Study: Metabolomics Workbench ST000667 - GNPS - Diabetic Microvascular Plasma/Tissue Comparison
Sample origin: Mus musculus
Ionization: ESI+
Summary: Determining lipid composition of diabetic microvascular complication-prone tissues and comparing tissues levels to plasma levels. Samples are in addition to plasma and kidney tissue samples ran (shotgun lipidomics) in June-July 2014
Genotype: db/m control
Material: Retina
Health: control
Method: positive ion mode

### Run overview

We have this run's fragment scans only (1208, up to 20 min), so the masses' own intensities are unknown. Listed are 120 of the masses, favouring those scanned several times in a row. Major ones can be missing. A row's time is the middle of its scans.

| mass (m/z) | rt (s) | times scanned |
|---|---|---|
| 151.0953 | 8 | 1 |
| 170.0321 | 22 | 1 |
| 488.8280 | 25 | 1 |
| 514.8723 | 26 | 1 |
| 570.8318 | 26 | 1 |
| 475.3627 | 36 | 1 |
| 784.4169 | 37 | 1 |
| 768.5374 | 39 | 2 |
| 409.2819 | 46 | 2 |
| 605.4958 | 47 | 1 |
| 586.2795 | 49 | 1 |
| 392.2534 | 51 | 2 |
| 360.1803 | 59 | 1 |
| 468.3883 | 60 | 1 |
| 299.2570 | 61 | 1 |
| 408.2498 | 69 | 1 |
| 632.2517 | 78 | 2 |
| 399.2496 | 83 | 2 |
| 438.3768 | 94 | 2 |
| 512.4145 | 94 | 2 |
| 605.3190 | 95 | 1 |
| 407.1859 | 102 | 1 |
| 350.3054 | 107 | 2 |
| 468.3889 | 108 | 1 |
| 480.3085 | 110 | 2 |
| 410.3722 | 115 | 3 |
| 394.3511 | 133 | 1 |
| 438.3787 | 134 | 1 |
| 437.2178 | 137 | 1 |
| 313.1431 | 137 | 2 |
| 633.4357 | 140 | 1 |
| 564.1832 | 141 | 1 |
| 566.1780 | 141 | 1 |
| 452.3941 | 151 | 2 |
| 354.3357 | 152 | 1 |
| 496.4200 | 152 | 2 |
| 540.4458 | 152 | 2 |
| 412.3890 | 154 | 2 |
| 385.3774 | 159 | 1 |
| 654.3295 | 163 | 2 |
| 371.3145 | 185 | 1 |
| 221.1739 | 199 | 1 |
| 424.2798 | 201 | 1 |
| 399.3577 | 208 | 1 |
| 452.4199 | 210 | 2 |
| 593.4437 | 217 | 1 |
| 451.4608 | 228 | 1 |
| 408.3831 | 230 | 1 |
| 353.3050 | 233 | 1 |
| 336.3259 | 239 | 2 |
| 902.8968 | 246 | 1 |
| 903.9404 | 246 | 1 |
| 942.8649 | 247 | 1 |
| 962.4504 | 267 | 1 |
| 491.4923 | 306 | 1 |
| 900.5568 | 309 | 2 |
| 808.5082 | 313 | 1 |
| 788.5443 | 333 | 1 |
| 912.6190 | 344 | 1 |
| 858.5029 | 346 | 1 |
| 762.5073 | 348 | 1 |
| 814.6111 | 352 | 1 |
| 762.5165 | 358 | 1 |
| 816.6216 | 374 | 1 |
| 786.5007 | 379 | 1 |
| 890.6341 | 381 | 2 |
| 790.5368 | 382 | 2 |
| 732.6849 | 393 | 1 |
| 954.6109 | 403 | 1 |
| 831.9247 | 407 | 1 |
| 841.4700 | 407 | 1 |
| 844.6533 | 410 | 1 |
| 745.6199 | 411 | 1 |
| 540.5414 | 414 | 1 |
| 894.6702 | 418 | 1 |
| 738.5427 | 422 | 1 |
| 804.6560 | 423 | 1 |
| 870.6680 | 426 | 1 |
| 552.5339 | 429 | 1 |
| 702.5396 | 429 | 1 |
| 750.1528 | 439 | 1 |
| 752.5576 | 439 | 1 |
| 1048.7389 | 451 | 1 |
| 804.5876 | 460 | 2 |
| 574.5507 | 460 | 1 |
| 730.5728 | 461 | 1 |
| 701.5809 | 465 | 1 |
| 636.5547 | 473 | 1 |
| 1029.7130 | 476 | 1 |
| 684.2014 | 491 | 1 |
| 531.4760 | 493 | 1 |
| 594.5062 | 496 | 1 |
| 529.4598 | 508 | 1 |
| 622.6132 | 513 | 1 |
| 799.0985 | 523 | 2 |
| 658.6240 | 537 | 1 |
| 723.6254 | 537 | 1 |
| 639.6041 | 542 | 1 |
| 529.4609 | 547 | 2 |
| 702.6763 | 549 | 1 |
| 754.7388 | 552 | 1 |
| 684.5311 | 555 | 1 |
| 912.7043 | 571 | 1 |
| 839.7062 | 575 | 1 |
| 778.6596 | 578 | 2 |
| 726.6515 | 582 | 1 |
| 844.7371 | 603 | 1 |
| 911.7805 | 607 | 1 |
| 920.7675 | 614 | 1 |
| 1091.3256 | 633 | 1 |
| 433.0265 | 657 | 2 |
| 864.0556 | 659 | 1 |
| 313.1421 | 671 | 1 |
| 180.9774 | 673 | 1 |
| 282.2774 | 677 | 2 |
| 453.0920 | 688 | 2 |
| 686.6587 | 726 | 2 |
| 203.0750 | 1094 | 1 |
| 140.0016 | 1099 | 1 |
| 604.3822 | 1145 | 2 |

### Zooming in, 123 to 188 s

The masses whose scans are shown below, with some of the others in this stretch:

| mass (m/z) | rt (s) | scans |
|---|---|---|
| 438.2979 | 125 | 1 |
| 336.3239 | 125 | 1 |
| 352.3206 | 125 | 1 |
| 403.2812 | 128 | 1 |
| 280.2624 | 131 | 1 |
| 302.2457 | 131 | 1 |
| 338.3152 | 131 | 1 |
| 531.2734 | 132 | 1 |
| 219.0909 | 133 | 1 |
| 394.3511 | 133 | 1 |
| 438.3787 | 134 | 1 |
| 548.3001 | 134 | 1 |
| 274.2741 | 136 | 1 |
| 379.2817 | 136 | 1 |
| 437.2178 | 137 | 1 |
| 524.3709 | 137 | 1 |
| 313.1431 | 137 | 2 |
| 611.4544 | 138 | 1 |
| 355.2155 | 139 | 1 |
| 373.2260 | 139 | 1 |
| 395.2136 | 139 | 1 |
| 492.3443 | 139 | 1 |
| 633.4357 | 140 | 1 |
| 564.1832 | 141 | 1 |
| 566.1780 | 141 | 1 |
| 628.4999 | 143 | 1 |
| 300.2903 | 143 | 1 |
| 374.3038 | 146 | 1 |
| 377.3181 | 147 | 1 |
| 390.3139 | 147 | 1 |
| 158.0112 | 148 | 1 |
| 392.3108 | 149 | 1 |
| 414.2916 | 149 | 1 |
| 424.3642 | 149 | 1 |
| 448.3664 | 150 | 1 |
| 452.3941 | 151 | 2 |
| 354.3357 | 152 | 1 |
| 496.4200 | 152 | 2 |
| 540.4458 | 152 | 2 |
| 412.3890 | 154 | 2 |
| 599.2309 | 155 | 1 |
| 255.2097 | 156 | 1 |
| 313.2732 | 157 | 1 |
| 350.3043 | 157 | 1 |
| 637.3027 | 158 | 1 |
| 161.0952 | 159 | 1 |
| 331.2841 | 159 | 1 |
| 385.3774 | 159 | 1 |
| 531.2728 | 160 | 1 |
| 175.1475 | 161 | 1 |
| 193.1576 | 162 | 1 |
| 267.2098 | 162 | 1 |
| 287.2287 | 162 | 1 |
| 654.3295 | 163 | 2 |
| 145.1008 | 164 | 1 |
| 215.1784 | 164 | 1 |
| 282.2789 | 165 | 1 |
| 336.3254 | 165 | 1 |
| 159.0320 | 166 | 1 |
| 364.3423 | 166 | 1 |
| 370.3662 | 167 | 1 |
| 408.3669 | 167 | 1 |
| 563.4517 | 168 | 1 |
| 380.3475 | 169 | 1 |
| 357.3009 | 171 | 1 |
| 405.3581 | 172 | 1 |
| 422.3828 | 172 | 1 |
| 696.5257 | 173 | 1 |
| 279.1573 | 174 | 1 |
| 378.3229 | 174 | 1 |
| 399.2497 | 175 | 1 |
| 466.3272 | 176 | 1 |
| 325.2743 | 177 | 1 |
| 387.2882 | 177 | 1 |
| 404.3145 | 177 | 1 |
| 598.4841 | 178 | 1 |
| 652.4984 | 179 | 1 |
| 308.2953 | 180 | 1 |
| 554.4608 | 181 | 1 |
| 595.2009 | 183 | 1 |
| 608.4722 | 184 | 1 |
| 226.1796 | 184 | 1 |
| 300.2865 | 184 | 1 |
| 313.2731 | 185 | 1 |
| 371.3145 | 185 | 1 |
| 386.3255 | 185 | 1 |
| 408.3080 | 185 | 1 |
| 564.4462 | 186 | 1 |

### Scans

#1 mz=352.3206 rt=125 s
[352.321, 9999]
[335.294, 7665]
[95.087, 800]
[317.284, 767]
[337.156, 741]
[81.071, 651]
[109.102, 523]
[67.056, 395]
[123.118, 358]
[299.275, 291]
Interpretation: The ion is C22H42NO2+.
Peaks: m/z 109.102 C8H13+; m/z 123.118 C9H15+; m/z 317.284 C22H37O+; m/z 335.294 C22H39O2+; m/z 352.321 C22H42NO2+ (precursor)

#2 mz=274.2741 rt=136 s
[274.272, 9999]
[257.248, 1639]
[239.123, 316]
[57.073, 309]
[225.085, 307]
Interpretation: The ion is C16H36NO2+.
Peaks: m/z 257.248 C16H33O2+; m/z 274.272 C16H36NO2+ (precursor)

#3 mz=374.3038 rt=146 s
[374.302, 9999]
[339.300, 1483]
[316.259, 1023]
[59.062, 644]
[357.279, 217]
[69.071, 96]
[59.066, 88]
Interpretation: The ion is C22H41NNaO2+. Another ion of the same compound would help confirm this.

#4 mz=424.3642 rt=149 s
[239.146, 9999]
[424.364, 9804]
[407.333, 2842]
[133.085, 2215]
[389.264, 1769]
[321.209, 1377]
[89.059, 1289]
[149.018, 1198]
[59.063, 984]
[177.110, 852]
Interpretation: The ion is C22H50NO6+. A better scan would help confirm this.

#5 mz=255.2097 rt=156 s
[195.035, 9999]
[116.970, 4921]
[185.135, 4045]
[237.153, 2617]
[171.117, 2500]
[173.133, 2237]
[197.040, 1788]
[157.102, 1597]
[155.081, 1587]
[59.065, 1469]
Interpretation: Low-mass fragments fit 173.133 C13H17+, 171.117 C13H15+, 157.102 C12H13+. No confident formula. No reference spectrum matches.

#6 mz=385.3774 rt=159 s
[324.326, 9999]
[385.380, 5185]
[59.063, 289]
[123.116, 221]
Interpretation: Tentative composition C23H49N2O2+.
Peaks: m/z 324.326 C21H42NO+; m/z 385.380 C23H49N2O2+ (precursor)

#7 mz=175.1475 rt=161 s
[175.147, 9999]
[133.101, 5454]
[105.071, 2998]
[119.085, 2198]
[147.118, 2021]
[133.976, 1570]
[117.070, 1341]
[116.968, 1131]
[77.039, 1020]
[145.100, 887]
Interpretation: The ion is C13H19+.
Peaks: m/z 77.039 C6H5+; m/z 105.071 C8H9+; m/z 117.070 C9H9+; m/z 119.085 C9H11+; m/z 133.101 C10H13+; m/z 145.100 C11H13+; m/z 147.118 C11H15+; m/z 175.147 C13H19+ (precursor)

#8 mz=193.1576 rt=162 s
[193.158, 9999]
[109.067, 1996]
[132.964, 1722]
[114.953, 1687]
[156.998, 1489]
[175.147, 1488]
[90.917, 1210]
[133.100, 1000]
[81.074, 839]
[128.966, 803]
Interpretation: The ion is C13H21O+. A better scan would help confirm this.

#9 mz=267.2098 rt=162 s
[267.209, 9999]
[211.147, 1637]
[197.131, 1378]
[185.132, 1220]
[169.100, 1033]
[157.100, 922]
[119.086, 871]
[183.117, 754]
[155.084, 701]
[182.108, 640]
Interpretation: The ion is C20H27+.
Peaks: m/z 119.086 C9H11+; m/z 155.084 C12H11+; m/z 157.100 C12H13+; m/z 169.100 C13H13+; m/z 183.117 C14H15+; m/z 185.132 C14H17+; m/z 211.147 C16H19+; m/z 267.209 C20H27+ (precursor)

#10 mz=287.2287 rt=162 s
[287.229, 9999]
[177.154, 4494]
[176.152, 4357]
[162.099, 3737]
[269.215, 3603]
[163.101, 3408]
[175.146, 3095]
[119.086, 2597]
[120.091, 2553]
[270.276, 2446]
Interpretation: No confident formula. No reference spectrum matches.

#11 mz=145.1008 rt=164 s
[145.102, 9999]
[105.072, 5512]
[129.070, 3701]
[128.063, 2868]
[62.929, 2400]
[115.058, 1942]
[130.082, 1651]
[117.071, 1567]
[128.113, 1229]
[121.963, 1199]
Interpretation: Tentative composition C11H13+. Much of the strong signal is not assigned to this ion.

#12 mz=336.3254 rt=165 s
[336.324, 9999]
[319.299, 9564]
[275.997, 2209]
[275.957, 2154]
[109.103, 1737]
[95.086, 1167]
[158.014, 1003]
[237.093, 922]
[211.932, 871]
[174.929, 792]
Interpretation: Tentative composition C22H42NO+.
Peaks: m/z 95.086 C7H11+; m/z 319.299 C22H39O+; m/z 336.324 C22H42NO+ (precursor)

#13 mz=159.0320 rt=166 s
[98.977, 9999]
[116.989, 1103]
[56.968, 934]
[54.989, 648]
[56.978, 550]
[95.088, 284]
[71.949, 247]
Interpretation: Reads as inorganic or metal-containing ion.

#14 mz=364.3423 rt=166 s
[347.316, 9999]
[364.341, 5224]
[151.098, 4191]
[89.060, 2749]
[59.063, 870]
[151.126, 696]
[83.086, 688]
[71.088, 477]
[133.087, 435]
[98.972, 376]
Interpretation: [M+NH4]+ of C20H42O4; a weak lead is 2-[2-(2-tetradecoxyethoxy)ethoxy]ethanol, CCCCCCCCCCCCCCOCCOCCOCCO or something close to it. Likely class: Organooxygen compounds.
Peaks: m/z 83.086 C6H11+; m/z 347.316 C20H43O4+; m/z 364.341 C20H46NO4+ (precursor)

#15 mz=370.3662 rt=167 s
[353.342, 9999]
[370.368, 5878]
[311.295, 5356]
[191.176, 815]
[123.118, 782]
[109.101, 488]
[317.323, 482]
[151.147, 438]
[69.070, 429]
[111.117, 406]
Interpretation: The ion is C23H48NO2+.
Peaks: m/z 69.070 C5H9+; m/z 109.101 C8H13+; m/z 111.117 C8H15+; m/z 311.295 C20H39O2+; m/z 353.342 C23H45O2+; m/z 370.368 C23H48NO2+ (precursor)

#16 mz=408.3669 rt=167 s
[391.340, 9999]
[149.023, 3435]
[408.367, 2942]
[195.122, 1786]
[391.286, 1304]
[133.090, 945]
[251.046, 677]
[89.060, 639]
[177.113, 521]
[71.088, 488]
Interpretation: [M+NH4]+ of C22H46O5; a weak lead is 2-[2-[2-(2-tetradecoxyethoxy)ethoxy]ethoxy]ethanol, CCCCCCCCCCCCCCOCCOCCOCCOCCO or something close to it. Likely class: Organooxygen compounds.
Peaks: m/z 195.122 C8H19O5+; m/z 391.340 C22H47O5+; m/z 408.367 C22H50NO5+ (precursor)

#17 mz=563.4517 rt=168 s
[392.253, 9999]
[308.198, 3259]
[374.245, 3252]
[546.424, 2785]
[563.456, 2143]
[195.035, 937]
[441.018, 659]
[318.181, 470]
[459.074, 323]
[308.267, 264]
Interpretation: Losses from the precursor: NH3 to 546.424. Formula candidates: C32H59N4O4+ 0.54. If C32H59N4O4+: fragments: 546.424 C32H56N3O4+, 392.253 C21H34N3O4+. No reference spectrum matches.

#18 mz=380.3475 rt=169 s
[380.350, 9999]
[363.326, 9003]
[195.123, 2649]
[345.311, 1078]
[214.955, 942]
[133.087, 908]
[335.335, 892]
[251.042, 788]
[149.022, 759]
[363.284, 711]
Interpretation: Losses from the precursor: H2O + NH3 to 345.311. No confident formula. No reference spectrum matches.

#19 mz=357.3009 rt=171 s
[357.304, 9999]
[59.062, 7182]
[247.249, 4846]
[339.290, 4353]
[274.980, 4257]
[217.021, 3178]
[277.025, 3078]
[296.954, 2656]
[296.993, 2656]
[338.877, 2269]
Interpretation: Losses from the precursor: H2O to 339.290. No confident formula. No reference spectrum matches.

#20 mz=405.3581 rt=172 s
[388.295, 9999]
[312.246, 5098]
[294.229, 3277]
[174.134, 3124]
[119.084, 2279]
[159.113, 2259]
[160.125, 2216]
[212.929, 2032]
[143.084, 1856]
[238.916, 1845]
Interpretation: Tentative composition C23H49O5+. Another ion of the same compound would help confirm this. Much of the strong signal is not assigned to this ion.

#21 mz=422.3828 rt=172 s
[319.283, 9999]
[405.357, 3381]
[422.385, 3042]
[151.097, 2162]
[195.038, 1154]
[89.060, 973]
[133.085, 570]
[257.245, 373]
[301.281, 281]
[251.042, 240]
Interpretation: Likely formula C23H48O5 ([M+NH4]+, ion C23H52NO5+). Likely class: Organooxygen compounds.
Peaks: m/z 151.097 C6H15O4+; m/z 319.283 C18H39O4+; m/z 405.357 C23H49O5+; m/z 422.385 C23H52NO5+ (precursor)

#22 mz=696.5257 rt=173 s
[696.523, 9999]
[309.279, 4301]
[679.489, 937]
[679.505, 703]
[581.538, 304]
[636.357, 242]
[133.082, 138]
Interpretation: [M+NH4]+ of C36H70O11; a weak lead is CCCCCCCCC=CCCCCCCCC(=O)OCCOCCOCCOCCOCCOCCOCCOCCOCCO or something close to it. Likely class: Fatty Acyls.
Peaks: m/z 309.279 C20H37O2+; m/z 696.523 C36H74NO11+ (precursor)

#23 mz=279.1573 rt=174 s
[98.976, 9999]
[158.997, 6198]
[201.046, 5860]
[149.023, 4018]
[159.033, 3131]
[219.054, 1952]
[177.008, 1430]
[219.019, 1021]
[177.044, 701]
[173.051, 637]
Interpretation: Probably not a sample metabolite as such: calcium adduct ion, CaC10H27N2O4+.

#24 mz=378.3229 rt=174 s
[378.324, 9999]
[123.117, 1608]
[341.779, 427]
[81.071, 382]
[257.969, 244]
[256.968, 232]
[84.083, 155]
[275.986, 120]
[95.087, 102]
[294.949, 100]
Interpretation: Low-mass fragments fit 123.117 C9H15+, 81.071 C6H9+. Formula candidates: C20H44NO5+ 0.10. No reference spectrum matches.

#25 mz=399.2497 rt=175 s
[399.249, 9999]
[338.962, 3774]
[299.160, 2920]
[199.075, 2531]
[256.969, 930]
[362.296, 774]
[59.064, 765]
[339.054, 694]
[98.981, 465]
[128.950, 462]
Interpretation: The ion is C18H40O7P+.

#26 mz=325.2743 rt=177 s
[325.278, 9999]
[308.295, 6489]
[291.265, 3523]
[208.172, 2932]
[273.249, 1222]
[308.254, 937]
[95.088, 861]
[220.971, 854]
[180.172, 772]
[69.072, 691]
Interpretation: No confident formula. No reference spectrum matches.

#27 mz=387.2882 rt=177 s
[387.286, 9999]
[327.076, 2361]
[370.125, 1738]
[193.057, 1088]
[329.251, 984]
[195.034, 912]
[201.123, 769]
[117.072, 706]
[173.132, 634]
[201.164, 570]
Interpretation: Low-mass fragments fit 173.132 C13H17+. No confident formula. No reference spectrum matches.

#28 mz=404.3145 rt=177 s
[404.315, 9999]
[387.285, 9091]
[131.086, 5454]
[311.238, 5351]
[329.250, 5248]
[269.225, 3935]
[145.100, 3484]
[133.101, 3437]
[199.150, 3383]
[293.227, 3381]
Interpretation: The ion is C25H42NO3+. A better scan would help confirm this.

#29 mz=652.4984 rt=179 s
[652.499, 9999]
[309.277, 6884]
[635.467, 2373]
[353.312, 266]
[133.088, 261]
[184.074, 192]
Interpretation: Likely formula C34H66O10 ([M+NH4]+, ion C34H70NO10+).
Candidates for C34H66O10 [M+NH4]+, with the chance of each: CCCCCCCCC=CCCCCCCCC(=O)OCCOCCOCCOCCOCCOCCOCCOCCO: 0.46; none of these: 0.54
Peaks: m/z 309.277 C20H37O2+; m/z 652.499 C34H70NO10+ (precursor)

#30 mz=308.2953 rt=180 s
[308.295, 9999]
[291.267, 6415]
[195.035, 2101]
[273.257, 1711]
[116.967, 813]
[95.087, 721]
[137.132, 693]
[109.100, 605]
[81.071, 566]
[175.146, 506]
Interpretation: The ion is C20H38NO+. A better scan would help confirm this.
Peaks: m/z 81.071 C6H9+; m/z 137.132 C10H17+; m/z 273.257 C20H33+; m/z 291.267 C20H35O+; m/z 308.295 C20H38NO+ (precursor)

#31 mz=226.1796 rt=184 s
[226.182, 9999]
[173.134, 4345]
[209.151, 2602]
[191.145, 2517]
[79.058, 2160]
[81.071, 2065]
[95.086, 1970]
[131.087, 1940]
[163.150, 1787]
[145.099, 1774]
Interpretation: The ion is C13H24NO2+.

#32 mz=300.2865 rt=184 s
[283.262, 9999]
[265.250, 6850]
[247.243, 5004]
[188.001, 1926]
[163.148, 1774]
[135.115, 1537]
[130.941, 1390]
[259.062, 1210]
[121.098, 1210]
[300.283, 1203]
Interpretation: Losses from the precursor: H2O + NH3 to 265.250. No confident formula. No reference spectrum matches.

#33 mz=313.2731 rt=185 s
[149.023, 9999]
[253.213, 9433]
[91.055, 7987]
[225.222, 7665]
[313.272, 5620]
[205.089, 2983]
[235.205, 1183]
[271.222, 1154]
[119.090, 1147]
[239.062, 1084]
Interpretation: Low-mass fragments fit 91.055 C7H7+. Often a marker: 91.055 (benzyl or tropylium); isomers are possible. No confident formula. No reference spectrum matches.

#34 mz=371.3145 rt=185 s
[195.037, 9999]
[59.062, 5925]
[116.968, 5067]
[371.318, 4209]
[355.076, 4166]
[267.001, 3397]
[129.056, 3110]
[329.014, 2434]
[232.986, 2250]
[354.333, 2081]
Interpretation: Reads as siloxane background ion. A better scan would help confirm this.

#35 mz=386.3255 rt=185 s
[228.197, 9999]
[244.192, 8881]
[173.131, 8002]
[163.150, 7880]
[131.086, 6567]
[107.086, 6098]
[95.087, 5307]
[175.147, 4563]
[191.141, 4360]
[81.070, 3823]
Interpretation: Low-mass fragments fit 131.086 C10H11+, 107.086 C8H11+, 81.070 C6H9+. No confident formula. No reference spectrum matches.

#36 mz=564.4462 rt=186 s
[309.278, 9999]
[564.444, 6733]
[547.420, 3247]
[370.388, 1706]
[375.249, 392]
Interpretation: Likely CCCCCCCCC=CCCCCCCCC(=O)OCCOCCOCCOCCOCCOCCO or a close isomer (C30H58O8, [M+NH4]+). Likely class: Fatty Acyls.
Peaks: m/z 309.278 C20H37O2+; m/z 547.420 C30H59O8+; m/z 564.444 C30H62NO8+ (precursor)

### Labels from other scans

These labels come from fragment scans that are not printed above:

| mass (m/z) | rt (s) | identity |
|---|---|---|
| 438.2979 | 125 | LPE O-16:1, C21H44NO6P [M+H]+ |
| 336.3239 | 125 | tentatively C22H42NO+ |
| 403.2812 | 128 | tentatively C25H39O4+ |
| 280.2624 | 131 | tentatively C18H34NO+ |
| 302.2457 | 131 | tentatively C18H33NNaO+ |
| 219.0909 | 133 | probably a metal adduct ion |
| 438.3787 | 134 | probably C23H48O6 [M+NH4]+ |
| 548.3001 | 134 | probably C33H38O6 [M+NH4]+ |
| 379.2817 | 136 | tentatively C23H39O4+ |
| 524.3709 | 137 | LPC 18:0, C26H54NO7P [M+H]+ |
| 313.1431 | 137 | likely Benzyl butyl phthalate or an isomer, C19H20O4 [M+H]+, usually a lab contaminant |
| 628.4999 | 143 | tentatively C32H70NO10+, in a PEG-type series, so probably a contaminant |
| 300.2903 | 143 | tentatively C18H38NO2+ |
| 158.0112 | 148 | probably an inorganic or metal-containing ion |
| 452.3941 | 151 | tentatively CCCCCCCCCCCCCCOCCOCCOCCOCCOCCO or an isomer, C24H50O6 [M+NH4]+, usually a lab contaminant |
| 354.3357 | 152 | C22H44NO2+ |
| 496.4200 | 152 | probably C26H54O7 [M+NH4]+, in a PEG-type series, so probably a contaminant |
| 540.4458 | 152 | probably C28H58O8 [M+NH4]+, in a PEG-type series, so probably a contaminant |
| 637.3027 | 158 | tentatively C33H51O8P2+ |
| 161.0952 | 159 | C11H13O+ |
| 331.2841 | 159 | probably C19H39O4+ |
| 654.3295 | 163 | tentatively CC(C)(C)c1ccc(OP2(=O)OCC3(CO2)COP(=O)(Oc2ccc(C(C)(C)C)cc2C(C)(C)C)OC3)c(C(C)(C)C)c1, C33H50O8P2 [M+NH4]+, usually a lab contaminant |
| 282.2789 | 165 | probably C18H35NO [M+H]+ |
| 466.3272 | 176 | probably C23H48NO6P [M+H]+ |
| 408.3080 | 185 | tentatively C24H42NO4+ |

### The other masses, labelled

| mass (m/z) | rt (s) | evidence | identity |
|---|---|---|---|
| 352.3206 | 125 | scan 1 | C22H42NO2+ |
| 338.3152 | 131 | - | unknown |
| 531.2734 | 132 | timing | probably [M+H]+ of the molecule that gives 548.3001 (C33H38O6) |
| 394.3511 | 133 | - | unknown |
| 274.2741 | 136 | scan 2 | C16H36NO2+ |
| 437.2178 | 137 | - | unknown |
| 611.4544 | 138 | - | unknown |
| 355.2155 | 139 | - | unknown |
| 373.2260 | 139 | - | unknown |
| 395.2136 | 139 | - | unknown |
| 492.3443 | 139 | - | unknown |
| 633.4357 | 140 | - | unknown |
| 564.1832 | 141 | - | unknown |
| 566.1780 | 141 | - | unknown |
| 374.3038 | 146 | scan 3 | probably C22H41NNaO2+ |
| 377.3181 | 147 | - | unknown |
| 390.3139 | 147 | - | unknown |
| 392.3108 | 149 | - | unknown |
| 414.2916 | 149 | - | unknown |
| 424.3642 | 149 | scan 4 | probably C22H50NO6+ |
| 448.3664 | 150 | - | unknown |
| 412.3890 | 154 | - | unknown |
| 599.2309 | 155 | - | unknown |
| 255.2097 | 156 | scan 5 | unknown |
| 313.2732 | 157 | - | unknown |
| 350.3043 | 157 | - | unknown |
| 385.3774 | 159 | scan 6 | tentatively C23H49N2O2+ |
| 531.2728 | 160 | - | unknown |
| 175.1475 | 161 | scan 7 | C13H19+ |
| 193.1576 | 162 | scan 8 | probably C13H21O+ |
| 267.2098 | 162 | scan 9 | C20H27+ |
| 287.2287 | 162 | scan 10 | unknown |
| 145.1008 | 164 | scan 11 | tentatively C11H13+ (the spectrum may be mixed) |
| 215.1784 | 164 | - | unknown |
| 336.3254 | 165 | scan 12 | tentatively C22H42NO+ |
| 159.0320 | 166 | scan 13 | probably an inorganic or metal-containing ion |
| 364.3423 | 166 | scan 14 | tentatively 2-[2-(2-tetradecoxyethoxy)ethoxy]ethanol or an isomer, C20H42O4 [M+NH4]+, usually a lab contaminant |
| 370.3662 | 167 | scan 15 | C23H48NO2+ |
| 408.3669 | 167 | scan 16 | tentatively 2-[2-[2-(2-tetradecoxyethoxy)ethoxy]ethoxy]ethanol or an isomer, C22H46O5 [M+NH4]+, usually a lab contaminant |
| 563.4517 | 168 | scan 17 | unknown |
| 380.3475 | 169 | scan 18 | unknown |
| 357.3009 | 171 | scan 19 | unknown |
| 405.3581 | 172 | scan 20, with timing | probably [M+H]+ of the molecule that gives 422.3828 (C23H48O5), in a PEG-type series, so probably a contaminant |
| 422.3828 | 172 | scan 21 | probably C23H48O5 [M+NH4]+, in a PEG-type series, so probably a contaminant |
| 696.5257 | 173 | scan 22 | tentatively CCCCCCCCC=CCCCCCCCC(=O)OCCOCCOCCOCCOCCOCCOCCOCCOCCO or an isomer, C36H70O11 [M+NH4]+, usually a lab contaminant |
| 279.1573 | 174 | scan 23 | probably a calcium adduct ion |
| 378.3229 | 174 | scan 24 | unknown |
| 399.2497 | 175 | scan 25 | probably C18H40O7P+ |
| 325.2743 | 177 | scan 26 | unknown |
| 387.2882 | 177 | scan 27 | unknown |
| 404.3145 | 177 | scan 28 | probably C25H42NO3+ |
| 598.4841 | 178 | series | probably a PEG-type polymer or detergent, in a series 44.026 Da apart in neutral mass |
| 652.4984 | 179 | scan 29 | probably C34H66O10 [M+NH4]+ |
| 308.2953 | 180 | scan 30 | probably C20H38NO+ |
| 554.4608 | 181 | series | probably a PEG-type polymer or detergent, in a series 44.026 Da apart in neutral mass |
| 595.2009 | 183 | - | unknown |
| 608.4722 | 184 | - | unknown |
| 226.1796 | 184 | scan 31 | probably C13H24NO2+ |
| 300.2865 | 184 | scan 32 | unknown |
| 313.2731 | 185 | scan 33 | unknown |
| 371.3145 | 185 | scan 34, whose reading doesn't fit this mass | unknown |
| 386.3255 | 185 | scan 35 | unknown |
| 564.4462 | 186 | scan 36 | likely CCCCCCCCC=CCCCCCCCC(=O)OCCOCCOCCOCCOCCOCCO or an isomer, C30H58O8 [M+NH4]+, usually a lab contaminant |

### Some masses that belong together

- At 134 s, 2 masses probably come from one molecule, C33H38O6: 548.3001 [M+NH4]+ and 531.2734 [M+H]+.
- At 172 s, 2 masses probably come from one molecule, C23H48O5, in a PEG-type series, so probably a contaminant: 422.3828 [M+NH4]+ and 405.3581 [M+H]+.